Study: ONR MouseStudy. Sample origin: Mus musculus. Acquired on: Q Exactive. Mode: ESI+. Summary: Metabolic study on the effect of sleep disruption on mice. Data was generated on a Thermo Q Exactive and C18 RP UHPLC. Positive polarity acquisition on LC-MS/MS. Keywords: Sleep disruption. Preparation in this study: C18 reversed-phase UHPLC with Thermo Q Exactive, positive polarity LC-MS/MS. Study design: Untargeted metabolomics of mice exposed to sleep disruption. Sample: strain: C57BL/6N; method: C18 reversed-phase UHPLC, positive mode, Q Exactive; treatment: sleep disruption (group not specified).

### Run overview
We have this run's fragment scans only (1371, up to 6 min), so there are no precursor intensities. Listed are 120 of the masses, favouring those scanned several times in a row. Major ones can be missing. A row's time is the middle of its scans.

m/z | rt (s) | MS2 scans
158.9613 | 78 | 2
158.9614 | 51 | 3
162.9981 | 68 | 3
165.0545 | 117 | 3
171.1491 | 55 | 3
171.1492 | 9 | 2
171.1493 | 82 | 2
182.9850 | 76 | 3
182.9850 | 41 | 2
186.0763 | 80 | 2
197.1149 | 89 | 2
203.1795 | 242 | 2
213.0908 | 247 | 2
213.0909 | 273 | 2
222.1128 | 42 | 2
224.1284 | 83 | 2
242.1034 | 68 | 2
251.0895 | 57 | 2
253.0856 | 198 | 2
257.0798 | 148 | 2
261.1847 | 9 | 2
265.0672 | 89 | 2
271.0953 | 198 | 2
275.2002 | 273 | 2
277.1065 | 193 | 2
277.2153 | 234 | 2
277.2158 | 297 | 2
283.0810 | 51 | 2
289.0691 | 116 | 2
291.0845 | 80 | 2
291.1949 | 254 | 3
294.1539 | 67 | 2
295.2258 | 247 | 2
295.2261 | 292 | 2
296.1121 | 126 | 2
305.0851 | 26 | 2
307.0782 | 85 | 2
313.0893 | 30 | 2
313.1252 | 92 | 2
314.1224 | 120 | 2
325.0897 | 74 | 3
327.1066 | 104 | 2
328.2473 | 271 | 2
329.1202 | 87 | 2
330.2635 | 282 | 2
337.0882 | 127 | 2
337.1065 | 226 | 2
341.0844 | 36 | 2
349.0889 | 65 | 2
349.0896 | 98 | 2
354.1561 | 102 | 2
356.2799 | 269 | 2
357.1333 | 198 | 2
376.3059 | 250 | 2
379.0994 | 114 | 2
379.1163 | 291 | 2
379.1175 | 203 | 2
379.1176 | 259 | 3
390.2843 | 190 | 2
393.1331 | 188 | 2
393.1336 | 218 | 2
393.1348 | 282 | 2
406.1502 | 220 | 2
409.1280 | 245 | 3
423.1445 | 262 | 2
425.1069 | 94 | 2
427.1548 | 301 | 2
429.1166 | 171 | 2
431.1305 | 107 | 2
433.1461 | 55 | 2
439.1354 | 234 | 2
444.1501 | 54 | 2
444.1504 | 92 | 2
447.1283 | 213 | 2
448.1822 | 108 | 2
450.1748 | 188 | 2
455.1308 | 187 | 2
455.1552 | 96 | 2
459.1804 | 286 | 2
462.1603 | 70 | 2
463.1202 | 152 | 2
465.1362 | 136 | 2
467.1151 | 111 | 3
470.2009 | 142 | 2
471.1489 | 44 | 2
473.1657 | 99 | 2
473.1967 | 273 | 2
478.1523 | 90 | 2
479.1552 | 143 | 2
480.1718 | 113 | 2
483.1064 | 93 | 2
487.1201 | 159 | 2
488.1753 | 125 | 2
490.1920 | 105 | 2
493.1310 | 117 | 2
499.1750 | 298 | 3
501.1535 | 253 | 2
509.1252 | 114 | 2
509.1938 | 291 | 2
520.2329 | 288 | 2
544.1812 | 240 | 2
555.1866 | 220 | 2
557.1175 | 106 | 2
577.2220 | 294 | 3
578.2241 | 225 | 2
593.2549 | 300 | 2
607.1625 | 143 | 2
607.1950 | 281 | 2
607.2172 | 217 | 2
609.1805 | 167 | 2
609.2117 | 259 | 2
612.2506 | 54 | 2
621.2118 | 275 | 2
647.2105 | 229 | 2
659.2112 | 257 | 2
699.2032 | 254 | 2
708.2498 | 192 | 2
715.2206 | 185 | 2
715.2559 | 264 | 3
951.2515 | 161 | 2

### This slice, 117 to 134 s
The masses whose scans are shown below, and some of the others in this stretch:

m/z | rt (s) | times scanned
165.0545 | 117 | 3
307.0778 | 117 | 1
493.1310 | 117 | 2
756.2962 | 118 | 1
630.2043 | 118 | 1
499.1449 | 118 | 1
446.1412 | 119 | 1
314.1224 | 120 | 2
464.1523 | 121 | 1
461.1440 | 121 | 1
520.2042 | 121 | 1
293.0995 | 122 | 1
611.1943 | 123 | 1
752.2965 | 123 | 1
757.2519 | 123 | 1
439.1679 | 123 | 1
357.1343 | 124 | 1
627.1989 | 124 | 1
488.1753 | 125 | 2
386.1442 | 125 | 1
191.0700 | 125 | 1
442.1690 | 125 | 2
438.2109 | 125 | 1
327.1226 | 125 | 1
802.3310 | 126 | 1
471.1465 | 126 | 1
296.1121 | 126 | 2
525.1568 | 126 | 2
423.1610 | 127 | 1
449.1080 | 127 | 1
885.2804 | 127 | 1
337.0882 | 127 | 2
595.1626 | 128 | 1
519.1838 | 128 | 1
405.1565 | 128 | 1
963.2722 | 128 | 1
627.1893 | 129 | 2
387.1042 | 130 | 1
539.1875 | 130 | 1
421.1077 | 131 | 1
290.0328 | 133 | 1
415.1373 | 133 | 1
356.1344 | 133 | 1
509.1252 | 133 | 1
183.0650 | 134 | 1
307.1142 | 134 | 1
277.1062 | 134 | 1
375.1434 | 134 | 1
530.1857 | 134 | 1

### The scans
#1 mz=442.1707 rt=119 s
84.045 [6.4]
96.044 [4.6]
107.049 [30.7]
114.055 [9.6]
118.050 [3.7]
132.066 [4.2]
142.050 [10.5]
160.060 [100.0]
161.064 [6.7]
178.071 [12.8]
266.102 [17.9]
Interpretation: By mass alone: 142.050 C6H8NO3+, 114.055 C5H8NO2+, 84.045 C4H6NO+.

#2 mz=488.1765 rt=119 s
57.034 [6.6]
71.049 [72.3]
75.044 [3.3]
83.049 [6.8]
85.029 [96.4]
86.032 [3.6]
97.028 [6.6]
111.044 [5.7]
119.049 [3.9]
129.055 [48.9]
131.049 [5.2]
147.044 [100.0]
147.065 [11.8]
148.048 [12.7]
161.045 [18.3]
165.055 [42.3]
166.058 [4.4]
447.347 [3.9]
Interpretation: C21H30NO12+; most likely C21H26O12 as [M+NH4]+. No structure assigned. (p = 1.00)

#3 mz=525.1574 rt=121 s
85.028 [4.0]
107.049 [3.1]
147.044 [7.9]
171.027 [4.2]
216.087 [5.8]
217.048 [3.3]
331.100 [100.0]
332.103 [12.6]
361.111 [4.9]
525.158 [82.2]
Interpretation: C22H30NaO13+; most likely C22H30O13 as [M+Na]+. No structure assigned. (p = 0.91).
Ranked candidates for C22H30O13 [M+Na]+:
Clemomandshuricoside B, COc1cc(C=CC(=O)OC2OC(COC3OC(C)C(O)C(O)C3O)C(O)C(O)C2O)ccc1O 0.11
COc1cc(C=CC(=O)O)ccc1OC1OC(COC2OC(C)C(O)C(O)C2O)C(O)C(O)C1O (in silico) 0.05
something else 0.84

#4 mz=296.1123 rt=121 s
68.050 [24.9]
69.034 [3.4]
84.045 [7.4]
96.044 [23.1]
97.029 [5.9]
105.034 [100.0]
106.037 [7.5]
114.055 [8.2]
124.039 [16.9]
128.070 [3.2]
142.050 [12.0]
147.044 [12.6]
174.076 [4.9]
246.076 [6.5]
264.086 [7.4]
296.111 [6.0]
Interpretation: Composition C14H18NO6+; not identified further. (p = 0.99) Likely class: Benzene and substituted derivatives.

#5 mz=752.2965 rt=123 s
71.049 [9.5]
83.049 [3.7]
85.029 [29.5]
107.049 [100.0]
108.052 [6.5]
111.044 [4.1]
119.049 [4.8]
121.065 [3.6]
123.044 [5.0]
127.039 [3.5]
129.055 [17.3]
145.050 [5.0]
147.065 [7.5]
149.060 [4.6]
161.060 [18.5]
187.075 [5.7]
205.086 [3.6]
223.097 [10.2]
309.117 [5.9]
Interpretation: By mass alone: 85.029 C4H5O2+. Tentative formulas, best first: C32H50NO19+ 0.39.

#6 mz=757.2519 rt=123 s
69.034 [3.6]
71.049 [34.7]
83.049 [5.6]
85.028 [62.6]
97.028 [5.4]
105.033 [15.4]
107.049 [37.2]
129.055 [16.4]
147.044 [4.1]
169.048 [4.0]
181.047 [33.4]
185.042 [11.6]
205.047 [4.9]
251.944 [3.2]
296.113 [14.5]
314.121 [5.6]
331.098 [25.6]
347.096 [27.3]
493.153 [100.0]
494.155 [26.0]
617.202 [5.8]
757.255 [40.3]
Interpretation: Assigned product ions: 493.153 C20H29O14+, 107.049 C7H7O+, 85.028 C4H5O2+, 71.049 C4H7O+. Best ion formula, uncertain: C34H45O19+. (p = 0.57)

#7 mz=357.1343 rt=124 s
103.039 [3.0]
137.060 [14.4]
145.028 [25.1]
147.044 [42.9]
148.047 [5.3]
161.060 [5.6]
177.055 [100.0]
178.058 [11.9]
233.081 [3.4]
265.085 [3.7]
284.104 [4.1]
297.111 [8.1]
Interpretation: Fragment formulas: 297.111 C18H17O4+, 177.055 C10H9O3+, 161.060 C10H9O2+, 145.028 C9H5O2+, 137.060 C8H9O2+. Composition C20H21O6+; not identified further. (p = 1.00)

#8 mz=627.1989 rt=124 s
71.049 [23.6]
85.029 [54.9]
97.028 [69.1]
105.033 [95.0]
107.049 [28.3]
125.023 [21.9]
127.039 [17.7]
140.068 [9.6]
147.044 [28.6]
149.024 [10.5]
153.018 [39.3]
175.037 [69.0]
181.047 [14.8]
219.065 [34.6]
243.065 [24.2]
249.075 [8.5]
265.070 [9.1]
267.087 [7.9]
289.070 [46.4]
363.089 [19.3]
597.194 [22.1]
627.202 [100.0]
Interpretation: By mass alone: 85.029 C4H5O2+.

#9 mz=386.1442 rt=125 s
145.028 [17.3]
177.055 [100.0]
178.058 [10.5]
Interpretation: Assigned ions: 177.055 C10H9O3+, 145.028 C9H5O2+. [M+NH4]+ of C17H20O9; a weak lead is 3-O-Feruloylquinic acid, COc1cc(C=CC(=O)OC2CC(O)(C(=O)O)CC(O)C2O)ccc1O or something close to it. (p = 0.63).
Ranked candidates for C17H20O9 [M+NH4]+:
3-O-Feruloylquinic acid, COc1cc(C=CC(=O)OC2CC(O)(C(=O)O)CC(O)C2O)ccc1O 0.38
4-Feruloylquinic acid, COc1cc(C=CC(=O)OC2C(O)CC(O)(C(=O)O)CC2O)ccc1O 0.16
COc1cc(C=CC(=O)OC2CC(O)(OC=O)CC(O)C2O)ccc1O 0.05
Methyl chlorogenate, COC(=O)C1(O)CC(O)C(O)C(OC(=O)C=Cc2ccc(O)c(O)c2)C1 0.05
COC(=O)C1OCC(OC(=O)C=Cc2ccc(O)c(OC)c2)C(O)C1O 0.05
something else 0.31

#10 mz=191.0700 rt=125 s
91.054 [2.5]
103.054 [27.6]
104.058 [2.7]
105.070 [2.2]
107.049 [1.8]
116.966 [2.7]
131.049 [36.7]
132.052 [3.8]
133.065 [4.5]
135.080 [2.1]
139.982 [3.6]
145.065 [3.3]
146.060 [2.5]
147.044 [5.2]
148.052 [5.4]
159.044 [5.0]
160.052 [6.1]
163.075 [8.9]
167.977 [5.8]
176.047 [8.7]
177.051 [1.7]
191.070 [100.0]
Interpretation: Composition C11H11O3+; not identified further. (p = 1.00)

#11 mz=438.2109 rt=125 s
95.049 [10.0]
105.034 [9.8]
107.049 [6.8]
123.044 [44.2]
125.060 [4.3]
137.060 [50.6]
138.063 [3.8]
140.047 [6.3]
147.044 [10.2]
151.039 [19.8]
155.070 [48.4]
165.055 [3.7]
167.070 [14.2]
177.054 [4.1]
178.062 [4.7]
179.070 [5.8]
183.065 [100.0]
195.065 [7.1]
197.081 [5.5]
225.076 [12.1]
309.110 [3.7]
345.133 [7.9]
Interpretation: Assigned ions: 183.065 C9H11O4+, 137.060 C8H9O2+. C22H32NO8+; most likely C22H28O8 as [M+NH4]+. No structure assigned. (p = 0.98)

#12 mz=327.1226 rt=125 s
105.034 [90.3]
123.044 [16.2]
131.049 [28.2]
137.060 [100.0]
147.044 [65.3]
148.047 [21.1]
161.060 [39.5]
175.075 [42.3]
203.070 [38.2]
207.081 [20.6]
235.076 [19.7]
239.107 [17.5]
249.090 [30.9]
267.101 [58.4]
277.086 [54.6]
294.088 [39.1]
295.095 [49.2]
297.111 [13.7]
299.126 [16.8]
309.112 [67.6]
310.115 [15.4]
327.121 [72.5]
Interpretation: Composition C19H19O5+; not identified further. (p = 1.00)

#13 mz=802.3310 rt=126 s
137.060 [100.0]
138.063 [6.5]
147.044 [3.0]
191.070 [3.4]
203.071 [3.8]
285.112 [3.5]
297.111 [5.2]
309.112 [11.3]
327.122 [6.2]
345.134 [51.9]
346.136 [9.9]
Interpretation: Fragments: 345.134 C19H21O6+, 309.112 C19H17O4+, 137.060 C8H9O2+. Best ion formula, uncertain: C40H52NO16+. (p = 0.65).
Ranked candidates for C40H48O16 [M+NH4]+:
COc1cc(C(O)C(CO)Oc2ccc(C(O)C(CO)Oc3ccc(C4Oc5c(OC)cc(C(O)C(O)CO)cc5C4CO)cc3OC)cc2OC)ccc1O (in silico) 0.16
something else 0.84

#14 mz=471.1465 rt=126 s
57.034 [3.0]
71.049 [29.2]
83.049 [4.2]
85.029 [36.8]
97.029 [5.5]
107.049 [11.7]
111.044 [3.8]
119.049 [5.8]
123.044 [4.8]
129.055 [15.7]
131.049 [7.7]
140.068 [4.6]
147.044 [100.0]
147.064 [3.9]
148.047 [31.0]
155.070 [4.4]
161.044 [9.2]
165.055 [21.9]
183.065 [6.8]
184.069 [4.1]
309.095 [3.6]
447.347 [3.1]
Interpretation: Appears at about the same time as scan 2, and together they fit one molecule, C21H26O12, as [M+NH4]+ there and [M+H]+ here. So this ion is probably C21H27O12+.

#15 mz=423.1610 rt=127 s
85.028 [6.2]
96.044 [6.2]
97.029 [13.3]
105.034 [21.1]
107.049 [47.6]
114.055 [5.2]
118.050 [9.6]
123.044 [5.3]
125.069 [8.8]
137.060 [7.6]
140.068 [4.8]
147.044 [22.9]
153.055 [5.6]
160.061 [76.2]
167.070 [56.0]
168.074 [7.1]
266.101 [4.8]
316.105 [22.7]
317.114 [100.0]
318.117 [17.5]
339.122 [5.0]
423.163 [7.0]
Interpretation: By mass alone: 118.050 C4H8NO3+, 114.055 C5H8NO2+, 85.028 C4H5O2+.

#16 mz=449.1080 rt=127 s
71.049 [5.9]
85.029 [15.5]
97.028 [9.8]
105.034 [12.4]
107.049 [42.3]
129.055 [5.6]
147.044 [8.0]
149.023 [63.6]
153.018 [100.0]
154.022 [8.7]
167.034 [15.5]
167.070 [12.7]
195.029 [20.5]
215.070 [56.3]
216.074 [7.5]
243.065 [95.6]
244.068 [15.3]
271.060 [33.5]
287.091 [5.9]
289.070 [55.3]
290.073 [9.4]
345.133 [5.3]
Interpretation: Composition C21H21O11+; not identified further. (p = 0.98) Likely class: Flavonoids.

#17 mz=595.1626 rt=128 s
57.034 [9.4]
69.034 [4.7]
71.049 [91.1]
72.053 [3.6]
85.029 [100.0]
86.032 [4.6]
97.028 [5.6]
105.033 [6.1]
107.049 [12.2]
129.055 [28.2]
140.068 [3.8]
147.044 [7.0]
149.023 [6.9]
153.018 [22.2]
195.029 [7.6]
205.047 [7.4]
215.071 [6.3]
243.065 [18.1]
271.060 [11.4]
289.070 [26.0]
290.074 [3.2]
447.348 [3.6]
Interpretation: Losses from the precursor: C12H20O10 to 271.060. Best ion formula, uncertain: C27H31O15+. (p = 0.90)

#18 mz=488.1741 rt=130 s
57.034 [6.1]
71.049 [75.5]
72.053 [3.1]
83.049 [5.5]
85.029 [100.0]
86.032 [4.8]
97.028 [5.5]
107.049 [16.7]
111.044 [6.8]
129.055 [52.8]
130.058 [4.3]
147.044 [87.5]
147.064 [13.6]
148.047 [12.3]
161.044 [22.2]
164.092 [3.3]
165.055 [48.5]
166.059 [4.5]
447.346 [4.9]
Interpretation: C21H30NO12+; most likely C21H26O12 as [M+NH4]+. No structure assigned. (p = 1.00)

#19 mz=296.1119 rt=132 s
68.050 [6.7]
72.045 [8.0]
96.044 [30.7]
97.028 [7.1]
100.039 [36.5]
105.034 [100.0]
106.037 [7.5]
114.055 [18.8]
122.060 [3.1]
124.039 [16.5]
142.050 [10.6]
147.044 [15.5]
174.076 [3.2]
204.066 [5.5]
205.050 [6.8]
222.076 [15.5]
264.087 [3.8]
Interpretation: Fragments: 105.034 C7H5O+, 100.039 C4H6NO2+. C14H18NO6+; most likely C14H17NO6 as [M+H]+. No structure assigned. (p = 0.86) Likely class: Benzene and substituted derivatives.

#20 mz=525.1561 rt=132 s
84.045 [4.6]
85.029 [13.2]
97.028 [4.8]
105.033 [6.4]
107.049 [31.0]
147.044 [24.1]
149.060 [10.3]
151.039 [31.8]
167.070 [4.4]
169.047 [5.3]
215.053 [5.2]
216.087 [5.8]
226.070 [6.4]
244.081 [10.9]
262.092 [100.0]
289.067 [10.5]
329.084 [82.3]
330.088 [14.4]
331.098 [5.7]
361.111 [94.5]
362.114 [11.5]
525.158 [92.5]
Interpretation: C22H30NaO13+; most likely C22H30O13 as [M+Na]+. No structure assigned. This scan alone may not settle the call. (p = 0.80).
Ranked candidates for C22H30O13 [M+Na]+:
Clemomandshuricoside B, COc1cc(C=CC(=O)OC2OC(COC3OC(C)C(O)C(O)C3O)C(O)C(O)C2O)ccc1O 0.08
COc1cc(C=CC(=O)O)ccc1OC1OC(COC2OC(C)C(O)C(O)C2O)C(O)C(O)C1O (in silico) 0.03
something else 0.89

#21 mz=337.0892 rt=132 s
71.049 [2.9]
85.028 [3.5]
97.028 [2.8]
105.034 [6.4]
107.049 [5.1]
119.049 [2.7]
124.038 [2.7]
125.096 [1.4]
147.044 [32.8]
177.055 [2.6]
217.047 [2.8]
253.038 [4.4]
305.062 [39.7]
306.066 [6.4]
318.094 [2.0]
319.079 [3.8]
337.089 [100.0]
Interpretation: Losses from the precursor: CH4O to 305.062. By mass alone: 85.028 C4H5O2+. Tentative formulas, best first: C14H18NaO8+ 0.47; C11H22KO9+ 0.11; C11H17N2O10+ 0.09.

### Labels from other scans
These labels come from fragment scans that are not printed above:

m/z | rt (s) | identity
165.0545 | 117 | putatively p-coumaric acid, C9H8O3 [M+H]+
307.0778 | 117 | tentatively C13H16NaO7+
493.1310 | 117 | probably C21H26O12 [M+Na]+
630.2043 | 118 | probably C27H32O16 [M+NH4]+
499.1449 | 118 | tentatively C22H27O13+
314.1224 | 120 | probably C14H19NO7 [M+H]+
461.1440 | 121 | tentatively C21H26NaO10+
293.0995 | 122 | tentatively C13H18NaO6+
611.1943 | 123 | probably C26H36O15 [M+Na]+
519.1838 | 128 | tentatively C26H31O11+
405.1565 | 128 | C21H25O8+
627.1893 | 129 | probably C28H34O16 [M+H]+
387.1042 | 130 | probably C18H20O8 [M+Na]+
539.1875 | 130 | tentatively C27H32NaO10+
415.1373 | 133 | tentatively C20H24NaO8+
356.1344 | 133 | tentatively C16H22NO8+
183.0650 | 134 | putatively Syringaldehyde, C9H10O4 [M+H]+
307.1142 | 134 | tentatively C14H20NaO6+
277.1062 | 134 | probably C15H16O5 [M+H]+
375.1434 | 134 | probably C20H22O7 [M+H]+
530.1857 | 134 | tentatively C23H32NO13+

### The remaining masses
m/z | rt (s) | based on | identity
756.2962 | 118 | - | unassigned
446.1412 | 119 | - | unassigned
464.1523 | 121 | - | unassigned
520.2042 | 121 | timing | probably [M+NH4]+ of the molecule that gives 525.1568 (C22H30O13)
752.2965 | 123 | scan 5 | unassigned
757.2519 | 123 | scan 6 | tentatively C34H45O19+
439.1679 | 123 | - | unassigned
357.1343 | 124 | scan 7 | C20H21O6+
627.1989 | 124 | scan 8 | unassigned
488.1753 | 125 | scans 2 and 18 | probably C21H26O12 [M+NH4]+
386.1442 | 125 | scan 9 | tentatively 3-O-Feruloylquinic acid or an isomer, C17H20O9 [M+NH4]+
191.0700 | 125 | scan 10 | C11H11O3+
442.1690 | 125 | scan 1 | unassigned
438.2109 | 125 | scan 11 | probably C22H28O8 [M+NH4]+
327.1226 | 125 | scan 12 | C19H19O5+
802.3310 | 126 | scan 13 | tentatively C40H52NO16+
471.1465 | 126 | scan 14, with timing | probably [M+H]+ of the molecule that gives 488.1753 (C21H26O12)
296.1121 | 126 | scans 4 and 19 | probably C14H17NO6 [M+H]+
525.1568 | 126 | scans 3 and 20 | probably C22H30O13 [M+Na]+
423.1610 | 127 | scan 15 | unassigned
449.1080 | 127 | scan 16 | C21H21O11+
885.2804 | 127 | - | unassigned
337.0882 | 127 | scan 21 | unassigned
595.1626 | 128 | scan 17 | tentatively C27H31O15+
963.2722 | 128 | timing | probably [2M+Na]+ of the molecule that gives 488.1753 (C21H26O12)
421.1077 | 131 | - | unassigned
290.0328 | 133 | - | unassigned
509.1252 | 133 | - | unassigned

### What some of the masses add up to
- At 125 s, 3 masses probably come from one molecule, C21H26O12: 488.1753 [M+NH4]+, 471.1465 [M+H]+ and 963.2722 [2M+Na]+.
- At 126 s, 2 masses probably come from one molecule, C22H30O13: 525.1568 [M+Na]+ and 520.2042 [M+NH4]+.